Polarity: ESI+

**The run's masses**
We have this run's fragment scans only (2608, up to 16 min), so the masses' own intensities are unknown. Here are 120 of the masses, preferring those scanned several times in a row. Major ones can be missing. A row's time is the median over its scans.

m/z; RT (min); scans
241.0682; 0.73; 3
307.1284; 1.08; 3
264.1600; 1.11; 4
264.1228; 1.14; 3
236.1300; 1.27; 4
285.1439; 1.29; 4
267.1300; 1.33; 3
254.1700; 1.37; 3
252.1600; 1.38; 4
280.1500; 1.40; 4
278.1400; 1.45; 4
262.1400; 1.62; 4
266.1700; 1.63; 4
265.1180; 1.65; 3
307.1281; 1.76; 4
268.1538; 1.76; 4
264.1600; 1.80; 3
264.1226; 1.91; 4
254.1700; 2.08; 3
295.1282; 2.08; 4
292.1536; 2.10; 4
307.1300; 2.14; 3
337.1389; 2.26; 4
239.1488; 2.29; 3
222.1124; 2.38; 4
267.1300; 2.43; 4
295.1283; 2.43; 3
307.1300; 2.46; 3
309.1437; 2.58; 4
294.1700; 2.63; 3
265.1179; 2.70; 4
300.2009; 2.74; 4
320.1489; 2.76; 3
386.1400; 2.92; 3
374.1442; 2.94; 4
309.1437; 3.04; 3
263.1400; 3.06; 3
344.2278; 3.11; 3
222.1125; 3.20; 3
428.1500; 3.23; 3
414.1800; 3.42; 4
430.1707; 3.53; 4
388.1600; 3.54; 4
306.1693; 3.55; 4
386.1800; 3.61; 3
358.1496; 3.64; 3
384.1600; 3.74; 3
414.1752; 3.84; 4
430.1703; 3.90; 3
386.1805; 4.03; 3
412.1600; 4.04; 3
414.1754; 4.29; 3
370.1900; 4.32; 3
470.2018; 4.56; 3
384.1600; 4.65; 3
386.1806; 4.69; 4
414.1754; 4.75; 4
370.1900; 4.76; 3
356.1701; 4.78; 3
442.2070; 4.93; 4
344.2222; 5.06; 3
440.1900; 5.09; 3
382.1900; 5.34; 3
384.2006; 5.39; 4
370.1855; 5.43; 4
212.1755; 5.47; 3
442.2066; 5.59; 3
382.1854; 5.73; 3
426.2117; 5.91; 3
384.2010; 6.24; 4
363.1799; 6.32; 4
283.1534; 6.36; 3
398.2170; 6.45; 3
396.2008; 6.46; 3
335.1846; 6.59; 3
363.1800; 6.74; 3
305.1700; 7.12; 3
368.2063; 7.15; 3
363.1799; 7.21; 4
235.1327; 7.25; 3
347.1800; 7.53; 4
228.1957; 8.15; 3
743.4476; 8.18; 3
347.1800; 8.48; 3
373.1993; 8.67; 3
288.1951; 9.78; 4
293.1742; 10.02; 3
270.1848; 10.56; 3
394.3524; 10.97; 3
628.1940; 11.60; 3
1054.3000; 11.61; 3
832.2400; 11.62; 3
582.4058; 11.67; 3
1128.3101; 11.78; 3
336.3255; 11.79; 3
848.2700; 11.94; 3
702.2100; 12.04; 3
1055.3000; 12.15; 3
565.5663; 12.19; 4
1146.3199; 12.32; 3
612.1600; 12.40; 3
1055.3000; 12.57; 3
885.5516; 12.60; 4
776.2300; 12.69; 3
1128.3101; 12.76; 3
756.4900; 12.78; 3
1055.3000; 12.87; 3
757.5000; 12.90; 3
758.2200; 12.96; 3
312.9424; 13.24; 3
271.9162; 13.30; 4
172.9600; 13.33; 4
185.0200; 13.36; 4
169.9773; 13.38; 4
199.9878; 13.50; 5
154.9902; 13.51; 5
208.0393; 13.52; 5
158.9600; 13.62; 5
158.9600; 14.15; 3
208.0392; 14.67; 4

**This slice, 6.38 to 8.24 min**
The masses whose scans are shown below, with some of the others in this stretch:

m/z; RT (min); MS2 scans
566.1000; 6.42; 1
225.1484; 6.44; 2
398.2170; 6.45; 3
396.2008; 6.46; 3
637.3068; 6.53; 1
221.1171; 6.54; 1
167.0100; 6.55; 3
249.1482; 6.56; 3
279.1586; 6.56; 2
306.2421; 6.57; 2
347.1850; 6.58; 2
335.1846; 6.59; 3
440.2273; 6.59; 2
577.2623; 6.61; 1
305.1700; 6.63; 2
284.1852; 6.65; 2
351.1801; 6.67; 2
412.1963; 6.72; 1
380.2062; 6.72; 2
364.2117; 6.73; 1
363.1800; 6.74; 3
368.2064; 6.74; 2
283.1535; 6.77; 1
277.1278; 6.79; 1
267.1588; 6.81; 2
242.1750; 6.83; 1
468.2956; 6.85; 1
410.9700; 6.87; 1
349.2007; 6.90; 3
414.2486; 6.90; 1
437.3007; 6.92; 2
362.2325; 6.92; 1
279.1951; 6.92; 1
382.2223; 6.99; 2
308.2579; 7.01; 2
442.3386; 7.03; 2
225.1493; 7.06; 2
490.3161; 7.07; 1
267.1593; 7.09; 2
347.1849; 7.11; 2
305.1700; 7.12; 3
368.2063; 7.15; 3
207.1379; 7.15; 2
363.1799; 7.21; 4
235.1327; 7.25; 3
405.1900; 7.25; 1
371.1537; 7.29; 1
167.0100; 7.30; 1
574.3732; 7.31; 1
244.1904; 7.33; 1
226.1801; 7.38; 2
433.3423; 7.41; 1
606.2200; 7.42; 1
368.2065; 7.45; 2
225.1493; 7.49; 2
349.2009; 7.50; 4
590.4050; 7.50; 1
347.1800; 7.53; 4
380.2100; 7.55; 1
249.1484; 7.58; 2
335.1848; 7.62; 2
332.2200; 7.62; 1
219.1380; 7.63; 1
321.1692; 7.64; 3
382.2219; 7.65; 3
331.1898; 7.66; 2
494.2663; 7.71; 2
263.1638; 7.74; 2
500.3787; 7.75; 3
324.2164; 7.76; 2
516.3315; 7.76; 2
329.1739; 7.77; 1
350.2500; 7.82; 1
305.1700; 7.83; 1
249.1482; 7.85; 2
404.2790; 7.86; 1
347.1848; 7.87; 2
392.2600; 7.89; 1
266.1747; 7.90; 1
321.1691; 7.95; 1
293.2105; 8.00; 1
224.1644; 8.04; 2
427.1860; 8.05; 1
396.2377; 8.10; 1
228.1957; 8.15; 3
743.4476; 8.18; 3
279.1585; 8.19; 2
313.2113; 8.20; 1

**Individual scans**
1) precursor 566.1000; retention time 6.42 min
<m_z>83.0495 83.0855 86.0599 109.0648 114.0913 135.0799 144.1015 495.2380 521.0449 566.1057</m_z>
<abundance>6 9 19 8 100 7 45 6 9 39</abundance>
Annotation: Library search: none. No formula scored well. By mass alone: 144.1015 C7H14NO2+, 135.0799 C9H11O+, 114.0913 C6H12NO+, 109.0648 C7H9O+, 86.0599 C4H8NO+, 83.0855 C6H11+, 83.0495 C5H7O+.

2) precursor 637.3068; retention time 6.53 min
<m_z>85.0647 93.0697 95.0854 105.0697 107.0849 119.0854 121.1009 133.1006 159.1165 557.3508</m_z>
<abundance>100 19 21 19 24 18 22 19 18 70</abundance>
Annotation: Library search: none. No formula scored well. Mass differences fit SO3 to 557.3508. By mass alone: 159.1165 C12H15+, 121.1009 C9H13+, 119.0854 C9H11+, 107.0849 C8H11+, 105.0697 C8H9+, 95.0854 C7H11+, 93.0697 C7H9+, 85.0647 C5H9O+.

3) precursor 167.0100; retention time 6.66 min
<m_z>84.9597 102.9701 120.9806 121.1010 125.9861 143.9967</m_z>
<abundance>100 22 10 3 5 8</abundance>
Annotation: Probably not a sample metabolite as such: calcium adduct ion, CaC3H8N2O2Na+. Confidence 0.86.

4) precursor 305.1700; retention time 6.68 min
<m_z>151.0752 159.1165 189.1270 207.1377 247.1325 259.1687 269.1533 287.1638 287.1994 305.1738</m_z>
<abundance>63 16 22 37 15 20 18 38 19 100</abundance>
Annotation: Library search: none. No formula scored well.

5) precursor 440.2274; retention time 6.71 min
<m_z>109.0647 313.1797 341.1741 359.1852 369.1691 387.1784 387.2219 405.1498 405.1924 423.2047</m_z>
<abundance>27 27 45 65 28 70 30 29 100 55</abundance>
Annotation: Ion C22H34NO8+, likely [M+NH4]+ of C22H30O8; structure open. Confidence 0.96.
Peaks:
  387.1784 C22H27O6+
  369.1691 C22H25O5+
  359.1852 C21H27O5+
  341.1741 C21H25O4+
  313.1797 C20H25O3+
  109.0647 C7H9O+

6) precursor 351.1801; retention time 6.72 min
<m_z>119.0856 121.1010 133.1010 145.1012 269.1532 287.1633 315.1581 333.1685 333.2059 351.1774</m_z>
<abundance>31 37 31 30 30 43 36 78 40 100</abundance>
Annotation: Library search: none. No formula scored well. Mass differences fit H2O to 333.1685, 2 H2O to 315.1581, CH2O2 + H2O to 287.1633. By mass alone: 121.1010 C9H13+, 119.0856 C9H11+.

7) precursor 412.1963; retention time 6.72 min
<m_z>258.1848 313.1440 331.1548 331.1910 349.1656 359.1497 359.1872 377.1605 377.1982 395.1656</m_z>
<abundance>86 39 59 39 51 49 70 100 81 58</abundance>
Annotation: Composition C20H30NO8+; not identified further.

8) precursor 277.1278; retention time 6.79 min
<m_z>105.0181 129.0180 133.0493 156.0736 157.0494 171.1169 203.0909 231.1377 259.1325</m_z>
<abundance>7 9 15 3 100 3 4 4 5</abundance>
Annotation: [M+H]+ of C12H20O7; best candidate, uncertain: Triethyl citrate, CCOC(=O)CC(O)(CC(=O)OCC)C(=O)OCC. Confidence 0.62.
Peaks:
  203.0909 C9H15O5+
  157.0494 C7H9O4+
  133.0493 C5H9O4+
  129.0180 C5H5O4+
  105.0181 C3H5O4+
Structure candidates for C12H20O7 [M+H]+, most likely first:
  0.62 Triethyl citrate, CCOC(=O)CC(O)(CC(=O)OCC)C(=O)OCC
  0.38 something else

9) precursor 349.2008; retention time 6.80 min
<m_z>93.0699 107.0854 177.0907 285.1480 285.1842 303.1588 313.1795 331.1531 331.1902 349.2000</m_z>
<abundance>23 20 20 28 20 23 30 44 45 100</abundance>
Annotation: Ion C20H29O5+, likely [M+H]+ of C20H28O5; structure open. Confidence 0.86.
Peaks:
  349.2000 precursor
  331.1902 C20H27O4+
  313.1795 C20H25O3+
  303.1588 C18H23O4+
  285.1842 C19H25O2+
  285.1480 C18H21O3+
  177.0907 C11H13O2+
  107.0854 C8H11+
  93.0699 C7H9+

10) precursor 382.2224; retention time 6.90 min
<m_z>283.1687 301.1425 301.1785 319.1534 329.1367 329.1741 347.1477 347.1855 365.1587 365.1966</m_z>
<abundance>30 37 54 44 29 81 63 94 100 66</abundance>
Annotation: Ion C20H32NO6+, likely [M+NH4]+ of C20H28O6; structure open. Confidence 0.95.
Peaks:
  365.1966 C20H29O6+
  347.1855 C20H27O5+
  329.1741 C20H25O4+
  319.1534 C18H23O5+
  301.1785 C19H25O3+
  301.1425 C18H21O4+
  283.1687 C19H23O2+

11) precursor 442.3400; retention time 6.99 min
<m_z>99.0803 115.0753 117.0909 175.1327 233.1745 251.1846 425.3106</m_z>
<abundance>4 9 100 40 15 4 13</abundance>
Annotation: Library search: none. No formula scored well. By mass alone: 117.0909 C6H13O2+, 115.0753 C6H11O2+.

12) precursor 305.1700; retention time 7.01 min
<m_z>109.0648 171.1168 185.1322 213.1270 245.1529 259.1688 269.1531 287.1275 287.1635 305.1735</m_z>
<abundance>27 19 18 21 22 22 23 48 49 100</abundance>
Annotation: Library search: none. No formula scored well. By mass alone: 171.1168 C13H15+, 109.0648 C7H9O+.

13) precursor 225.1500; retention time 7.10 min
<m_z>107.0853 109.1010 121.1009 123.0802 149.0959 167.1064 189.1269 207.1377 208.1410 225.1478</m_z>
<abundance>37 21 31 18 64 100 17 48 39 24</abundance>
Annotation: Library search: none. No formula scored well. By mass alone: 149.0959 C10H13O+, 123.0802 C8H11O+, 121.1009 C9H13+, 109.1010 C8H13+, 107.0853 C8H11+.

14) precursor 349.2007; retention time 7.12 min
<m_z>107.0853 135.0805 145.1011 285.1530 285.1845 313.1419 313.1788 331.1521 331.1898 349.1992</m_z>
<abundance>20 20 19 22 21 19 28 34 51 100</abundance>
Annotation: Ion C20H29O5+, likely [M+H]+ of C20H28O5; structure open. Confidence 0.87.
Peaks:
  349.1992 precursor
  331.1898 C20H27O4+
  313.1788 C20H25O3+
  285.1845 C19H25O2+
  135.0805 C9H11O+
  107.0853 C8H11+

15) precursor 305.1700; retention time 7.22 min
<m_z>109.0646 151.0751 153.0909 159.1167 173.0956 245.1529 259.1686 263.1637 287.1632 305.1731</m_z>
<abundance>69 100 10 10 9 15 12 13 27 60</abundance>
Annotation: Probably not a sample metabolite as such: calcium adduct ion, CaC13H31NO2S+. Confidence 0.53.

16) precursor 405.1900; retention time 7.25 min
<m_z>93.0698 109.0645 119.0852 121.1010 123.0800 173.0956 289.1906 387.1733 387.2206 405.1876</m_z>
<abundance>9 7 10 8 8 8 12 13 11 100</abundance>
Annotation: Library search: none. No formula scored well. By mass alone: 123.0800 C8H11O+, 121.1010 C9H13+, 119.0852 C9H11+, 109.0645 C7H9O+, 93.0698 C7H9+.

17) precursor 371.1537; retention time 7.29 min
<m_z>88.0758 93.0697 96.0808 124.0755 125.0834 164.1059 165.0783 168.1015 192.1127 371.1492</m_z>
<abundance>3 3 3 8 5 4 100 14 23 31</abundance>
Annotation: Best ion formula, uncertain: C19H23N4O2S+. A better scan would help confirm this. Confidence 0.75.
Peaks:
  371.1492 precursor
  192.1127 C10H14N3O+
  168.1015 C9H14NO2+
  165.0783 C9H11NO2+•
  124.0755 C7H10NO+

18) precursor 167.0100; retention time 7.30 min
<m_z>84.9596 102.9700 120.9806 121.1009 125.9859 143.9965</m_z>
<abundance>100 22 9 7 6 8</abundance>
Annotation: Probably not a sample metabolite as such: calcium adduct ion, CaC3H8N2O2Na+. Confidence 0.86.

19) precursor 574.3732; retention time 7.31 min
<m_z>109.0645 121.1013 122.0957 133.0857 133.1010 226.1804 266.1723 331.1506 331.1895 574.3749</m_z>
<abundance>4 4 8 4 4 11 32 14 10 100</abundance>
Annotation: Best ion formula, uncertain: C33H52NO7+. Confidence 0.71.
Peaks:
  574.3749 precursor
  331.1895 C20H27O4+
  226.1804 C13H24NO2+
  122.0957 C8H12N+
  121.1013 C9H13+
  109.0645 C7H9O+
Structure candidates for C33H48O7 [M+NH4]+, most likely first:
  0.15 Kazusamycin, CCC(C=CC1OC(=O)C=CC1C)=CC(C)CC=CC(C)=CC(CO)C(=O)C(C)C(O)C(C)CC(C)=CC(=O)O
  0.85 something else

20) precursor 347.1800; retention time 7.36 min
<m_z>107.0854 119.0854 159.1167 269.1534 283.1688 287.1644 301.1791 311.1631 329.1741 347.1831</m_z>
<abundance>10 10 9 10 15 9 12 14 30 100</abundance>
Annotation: Probably not a sample metabolite as such: calcium adduct ion, CaC15H33NO3S+. Confidence 0.51.

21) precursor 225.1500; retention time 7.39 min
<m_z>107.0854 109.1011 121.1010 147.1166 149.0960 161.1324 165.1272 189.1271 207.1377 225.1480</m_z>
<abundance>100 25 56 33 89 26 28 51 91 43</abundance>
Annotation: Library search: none. No formula scored well. By mass alone: 165.1272 C11H17O+, 161.1324 C12H17+, 149.0960 C10H13O+, 147.1166 C11H15+, 121.1010 C9H13+, 109.1011 C8H13+, 107.0854 C8H11+.

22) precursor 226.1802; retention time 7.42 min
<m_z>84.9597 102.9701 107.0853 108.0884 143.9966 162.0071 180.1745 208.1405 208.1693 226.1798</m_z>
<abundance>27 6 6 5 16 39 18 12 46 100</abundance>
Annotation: Composition C13H24NO2+; not identified further.

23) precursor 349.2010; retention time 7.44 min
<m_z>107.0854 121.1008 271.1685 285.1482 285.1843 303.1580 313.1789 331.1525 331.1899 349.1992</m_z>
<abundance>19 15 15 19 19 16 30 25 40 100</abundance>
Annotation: Ion C20H29O5+, likely [M+H]+ of C20H28O5; structure open. Confidence 0.87.
Peaks:
  349.1992 precursor
  331.1899 C20H27O4+
  313.1789 C20H25O3+
  303.1580 C18H23O4+
  285.1843 C19H25O2+
  285.1482 C18H21O3+
  271.1685 C18H23O2+
  121.1008 C9H13+
  107.0854 C8H11+

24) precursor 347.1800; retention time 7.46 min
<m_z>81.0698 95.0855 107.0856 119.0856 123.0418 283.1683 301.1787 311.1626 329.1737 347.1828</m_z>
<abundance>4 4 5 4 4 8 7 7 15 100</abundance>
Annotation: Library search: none. No formula scored well. By mass alone: 119.0856 C9H11+, 107.0856 C8H11+, 95.0855 C7H11+, 81.0698 C6H9+.

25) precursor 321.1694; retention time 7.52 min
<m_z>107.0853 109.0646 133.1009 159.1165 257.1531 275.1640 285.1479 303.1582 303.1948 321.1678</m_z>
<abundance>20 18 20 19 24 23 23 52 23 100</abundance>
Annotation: Ion C18H25O5+, likely [M+H]+ of C18H24O5; structure open. Confidence 0.89.
Peaks:
  321.1678 precursor
  303.1582 C18H23O4+
  285.1479 C18H21O3+
  275.1640 C17H23O3+
  257.1531 C17H21O2+
  159.1165 C12H15+
  109.0646 C7H9O+
  107.0853 C8H11+

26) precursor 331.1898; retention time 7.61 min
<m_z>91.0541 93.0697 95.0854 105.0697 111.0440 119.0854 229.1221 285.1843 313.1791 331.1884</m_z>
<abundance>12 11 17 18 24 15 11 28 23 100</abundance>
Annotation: Composition C20H27O4+; not identified further. Confidence 1.00.
Peaks:
  331.1884 precursor
  313.1791 C20H25O3+
  285.1843 C19H25O2+
  229.1221 C15H17O2+
  119.0854 C9H11+
  111.0440 C6H7O2+
  105.0697 C8H9+
  95.0854 C7H11+
  93.0697 C7H9+
  91.0541 C7H7+

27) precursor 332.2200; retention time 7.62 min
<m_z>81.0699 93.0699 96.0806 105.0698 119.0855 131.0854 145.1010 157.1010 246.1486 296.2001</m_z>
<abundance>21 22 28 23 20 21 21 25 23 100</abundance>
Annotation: Composition C20H30NO3+; not identified further. Confidence 1.00.
Peaks:
  296.2001 C20H26NO+
  246.1486 C15H20NO2+
  157.1010 C12H13+
  131.0854 C10H11+
  119.0855 C9H11+
  105.0698 C8H9+
  96.0806 C6H10N+
  93.0699 C7H9+
  81.0699 C6H9+

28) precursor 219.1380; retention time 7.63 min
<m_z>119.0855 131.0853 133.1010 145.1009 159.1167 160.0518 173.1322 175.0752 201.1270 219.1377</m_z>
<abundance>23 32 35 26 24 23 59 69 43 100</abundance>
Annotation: Composition C14H19O2+; not identified further. Confidence 1.00.
Peaks:
  219.1377 precursor
  201.1270 C14H17O+
  175.0752 C11H11O2+
  173.1322 C13H17+
  159.1167 C12H15+
  131.0853 C10H11+
  119.0855 C9H11+

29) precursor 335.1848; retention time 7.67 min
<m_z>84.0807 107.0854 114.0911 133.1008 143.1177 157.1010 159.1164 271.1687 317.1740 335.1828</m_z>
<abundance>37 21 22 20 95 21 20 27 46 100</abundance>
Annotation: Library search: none. No formula scored well. Mass differences fit H2O to 317.1740, CH2O2 + H2O to 271.1687. By mass alone: 159.1164 C12H15+, 157.1010 C12H13+, 143.1177 C7H15N2O+, 114.0911 C6H12NO+, 107.0854 C8H11+, 84.0807 C5H10N+.

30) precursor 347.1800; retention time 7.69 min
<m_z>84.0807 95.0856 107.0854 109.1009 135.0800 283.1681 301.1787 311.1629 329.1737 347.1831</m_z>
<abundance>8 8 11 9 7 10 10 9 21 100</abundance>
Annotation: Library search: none. No formula scored well. By mass alone: 135.0800 C9H11O+, 109.1009 C8H13+, 107.0854 C8H11+, 95.0856 C7H11+, 84.0807 C5H10N+.

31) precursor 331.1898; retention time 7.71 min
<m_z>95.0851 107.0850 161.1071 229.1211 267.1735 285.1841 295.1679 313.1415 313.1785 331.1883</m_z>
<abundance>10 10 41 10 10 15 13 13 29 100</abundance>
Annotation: Composition C20H27O4+; not identified further. Confidence 1.00.
Peaks:
  331.1883 precursor
  313.1785 C20H25O3+
  295.1679 C20H23O2+
  285.1841 C19H25O2+
  267.1735 C19H23O+
  229.1211 C15H17O2+
  107.0850 C8H11+
  95.0851 C7H11+

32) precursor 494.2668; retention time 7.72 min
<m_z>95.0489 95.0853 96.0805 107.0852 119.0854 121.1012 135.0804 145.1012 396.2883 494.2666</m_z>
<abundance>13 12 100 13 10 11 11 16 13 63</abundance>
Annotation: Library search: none. Ranked ion formulas (unconfirmed): C26H41NO6P+, score 0.15. By mass alone: 135.0804 C9H11O+, 121.1012 C9H13+, 119.0854 C9H11+, 107.0852 C8H11+, 96.0805 C6H10N+, 95.0853 C7H11+, 95.0489 C6H7O+.

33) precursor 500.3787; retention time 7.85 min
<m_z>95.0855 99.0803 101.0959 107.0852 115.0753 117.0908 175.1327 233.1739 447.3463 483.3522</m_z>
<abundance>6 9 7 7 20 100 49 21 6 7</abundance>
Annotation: Likely PPG (8), CC(O)COC(C)COC(C)COC(C)COC(C)COC(C)COC(C)COC(C)CO (C24H50O9, [M+NH4]+). Confidence 0.74. Class: Organooxygen compounds.
Peaks:
  483.3522 C24H51O9+
  233.1739 C12H25O4+
  175.1327 C9H19O3+
  117.0908 C6H13O2+
  115.0753 C6H11O2+
  107.0852 C8H11+
  101.0959 C6H13O+
  99.0803 C6H11O+
  95.0855 C7H11+
Structure candidates for C24H50O9 [M+NH4]+, most likely first:
  0.74 PPG (8), CC(O)COC(C)COC(C)COC(C)COC(C)COC(C)COC(C)COC(C)CO
  0.05 OCCCOCCCOCCCOCCCOCCCOCCCOCCCOCCCO
  0.04 CC(O)COC(C)COC(C)COC(C)COCC(C)OCC(C)OCC(C)OCC(C)O
  0.17 something else

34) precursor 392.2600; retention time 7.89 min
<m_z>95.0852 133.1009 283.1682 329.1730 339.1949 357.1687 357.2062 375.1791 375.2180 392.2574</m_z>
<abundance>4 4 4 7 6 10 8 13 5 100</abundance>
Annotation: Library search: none. No formula scored well. By mass alone: 95.0852 C7H11+.

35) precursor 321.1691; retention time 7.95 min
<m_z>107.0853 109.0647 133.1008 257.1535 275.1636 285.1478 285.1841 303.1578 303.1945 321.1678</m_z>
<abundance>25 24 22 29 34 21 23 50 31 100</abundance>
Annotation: Ion C18H25O5+, likely [M+H]+ of C18H24O5; structure open. Confidence 0.89.
Peaks:
  321.1678 precursor
  303.1578 C18H23O4+
  285.1478 C18H21O3+
  275.1636 C17H23O3+
  257.1535 C17H21O2+
  109.0647 C7H9O+
  107.0853 C8H11+

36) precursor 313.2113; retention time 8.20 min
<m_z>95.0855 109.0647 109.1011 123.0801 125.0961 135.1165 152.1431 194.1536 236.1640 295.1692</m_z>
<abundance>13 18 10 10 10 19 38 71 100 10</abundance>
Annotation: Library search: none. Ranked ion formulas (unconfirmed): C16H29N2O4+, score 0.67. Top candidate: [M+H]+ of C16H28N2O4. Assuming C16H29N2O4+: fragments: 236.1640 C14H22NO2+, 194.1536 C12H20NO+, 152.1431 C10H18N+, 135.1165 C10H15+, 125.0961 C8H13O+, 123.0801 C8H11O+, 109.1011 C8H13+, 109.0647 C7H9O+, 95.0855 C7H11+.

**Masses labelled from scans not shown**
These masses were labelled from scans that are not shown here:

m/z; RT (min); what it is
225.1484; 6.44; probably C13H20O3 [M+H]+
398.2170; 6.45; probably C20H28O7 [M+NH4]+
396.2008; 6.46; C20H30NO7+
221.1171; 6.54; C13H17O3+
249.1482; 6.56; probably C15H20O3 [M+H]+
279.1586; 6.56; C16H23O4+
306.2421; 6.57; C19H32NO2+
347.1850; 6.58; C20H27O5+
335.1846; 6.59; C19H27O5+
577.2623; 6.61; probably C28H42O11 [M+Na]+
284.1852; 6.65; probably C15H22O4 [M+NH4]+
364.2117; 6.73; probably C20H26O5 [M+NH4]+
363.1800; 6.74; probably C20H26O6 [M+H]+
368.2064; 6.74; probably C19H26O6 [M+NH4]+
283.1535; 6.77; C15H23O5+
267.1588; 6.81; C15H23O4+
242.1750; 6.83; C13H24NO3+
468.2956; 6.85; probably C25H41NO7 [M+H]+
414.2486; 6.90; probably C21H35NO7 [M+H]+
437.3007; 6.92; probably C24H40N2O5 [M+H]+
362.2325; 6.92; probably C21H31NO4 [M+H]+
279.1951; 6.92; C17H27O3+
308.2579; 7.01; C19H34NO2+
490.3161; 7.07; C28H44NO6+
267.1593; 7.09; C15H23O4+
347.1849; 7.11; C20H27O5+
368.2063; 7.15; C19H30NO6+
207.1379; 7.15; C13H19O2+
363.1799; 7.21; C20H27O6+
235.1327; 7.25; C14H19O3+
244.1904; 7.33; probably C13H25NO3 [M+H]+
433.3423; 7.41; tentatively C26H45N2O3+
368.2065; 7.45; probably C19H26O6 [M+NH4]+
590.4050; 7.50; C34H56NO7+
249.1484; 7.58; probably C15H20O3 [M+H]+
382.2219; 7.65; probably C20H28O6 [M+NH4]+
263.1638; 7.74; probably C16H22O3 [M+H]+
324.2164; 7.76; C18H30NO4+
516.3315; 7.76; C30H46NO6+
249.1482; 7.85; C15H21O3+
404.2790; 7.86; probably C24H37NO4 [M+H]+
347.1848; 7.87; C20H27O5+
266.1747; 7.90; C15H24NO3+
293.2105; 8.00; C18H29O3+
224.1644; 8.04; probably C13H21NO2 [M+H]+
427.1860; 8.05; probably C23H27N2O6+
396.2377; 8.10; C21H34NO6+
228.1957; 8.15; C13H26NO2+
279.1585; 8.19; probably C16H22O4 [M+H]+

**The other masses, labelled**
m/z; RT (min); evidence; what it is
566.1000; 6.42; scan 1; unknown
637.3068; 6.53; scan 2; unknown
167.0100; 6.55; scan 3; probably a calcium adduct ion
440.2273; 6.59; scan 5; probably C22H30O8 [M+NH4]+
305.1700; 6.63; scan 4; unknown
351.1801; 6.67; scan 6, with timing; probably [M+H]+ of the molecule that gives 368.2064 (C19H26O6)
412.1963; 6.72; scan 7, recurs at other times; probably C20H30NO8+ (perhaps background, or a peak's tail)
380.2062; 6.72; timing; probably [M+NH4]+ of the molecule that gives 363.1800 (C20H26O6)
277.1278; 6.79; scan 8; tentatively Triethyl citrate, C12H20O7 [M+H]+, usually a lab contaminant
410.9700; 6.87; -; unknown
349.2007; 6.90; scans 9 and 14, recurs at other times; probably C20H28O5 [M+H]+ (perhaps background, or a peak's tail)
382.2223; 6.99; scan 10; probably C20H28O6 [M+NH4]+
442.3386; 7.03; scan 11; unknown
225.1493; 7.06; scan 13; unknown
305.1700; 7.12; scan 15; probably a calcium adduct ion
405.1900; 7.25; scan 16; unknown
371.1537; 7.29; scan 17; tentatively C19H23N4O2S+
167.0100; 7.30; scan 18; probably a calcium adduct ion
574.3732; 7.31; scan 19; tentatively C33H52NO7+
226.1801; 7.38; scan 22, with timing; probably [M+H-H2O]+ of the molecule that gives 244.1904 (C13H25NO3)
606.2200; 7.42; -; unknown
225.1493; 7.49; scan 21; unknown
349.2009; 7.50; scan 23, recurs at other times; probably C20H28O5 [M+H]+ (perhaps background, or a peak's tail)
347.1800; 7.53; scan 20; probably a calcium adduct ion
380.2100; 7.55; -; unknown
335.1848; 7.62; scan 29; unknown
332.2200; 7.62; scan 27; C20H30NO3+
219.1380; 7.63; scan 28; C14H19O2+
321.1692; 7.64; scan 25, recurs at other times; probably C18H24O5 [M+H]+ (perhaps background, or a peak's tail)
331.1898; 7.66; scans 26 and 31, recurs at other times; C20H27O4+ (perhaps background, or a peak's tail)
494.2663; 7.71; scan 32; unknown
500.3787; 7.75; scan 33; likely PPG (8), C24H50O9 [M+NH4]+, usually a lab contaminant
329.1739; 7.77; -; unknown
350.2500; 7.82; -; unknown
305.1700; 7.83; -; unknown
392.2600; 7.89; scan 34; unknown
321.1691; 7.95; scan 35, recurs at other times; probably C18H24O5 [M+H]+ (perhaps background, or a peak's tail)
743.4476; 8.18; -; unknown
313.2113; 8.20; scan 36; unknown

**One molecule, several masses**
- At 6.74 min, 2 masses probably come from one molecule, C20H26O6: 363.1800 [M+H]+ and 380.2062 [M+NH4]+.
- At 6.74 min, 2 masses probably come from one molecule, C19H26O6: 368.2064 [M+NH4]+ and 351.1801 [M+H]+.
- At 7.33 min, 2 masses probably come from one molecule, C13H25NO3: 244.1904 [M+H]+ and 226.1801 [M+H-H2O]+.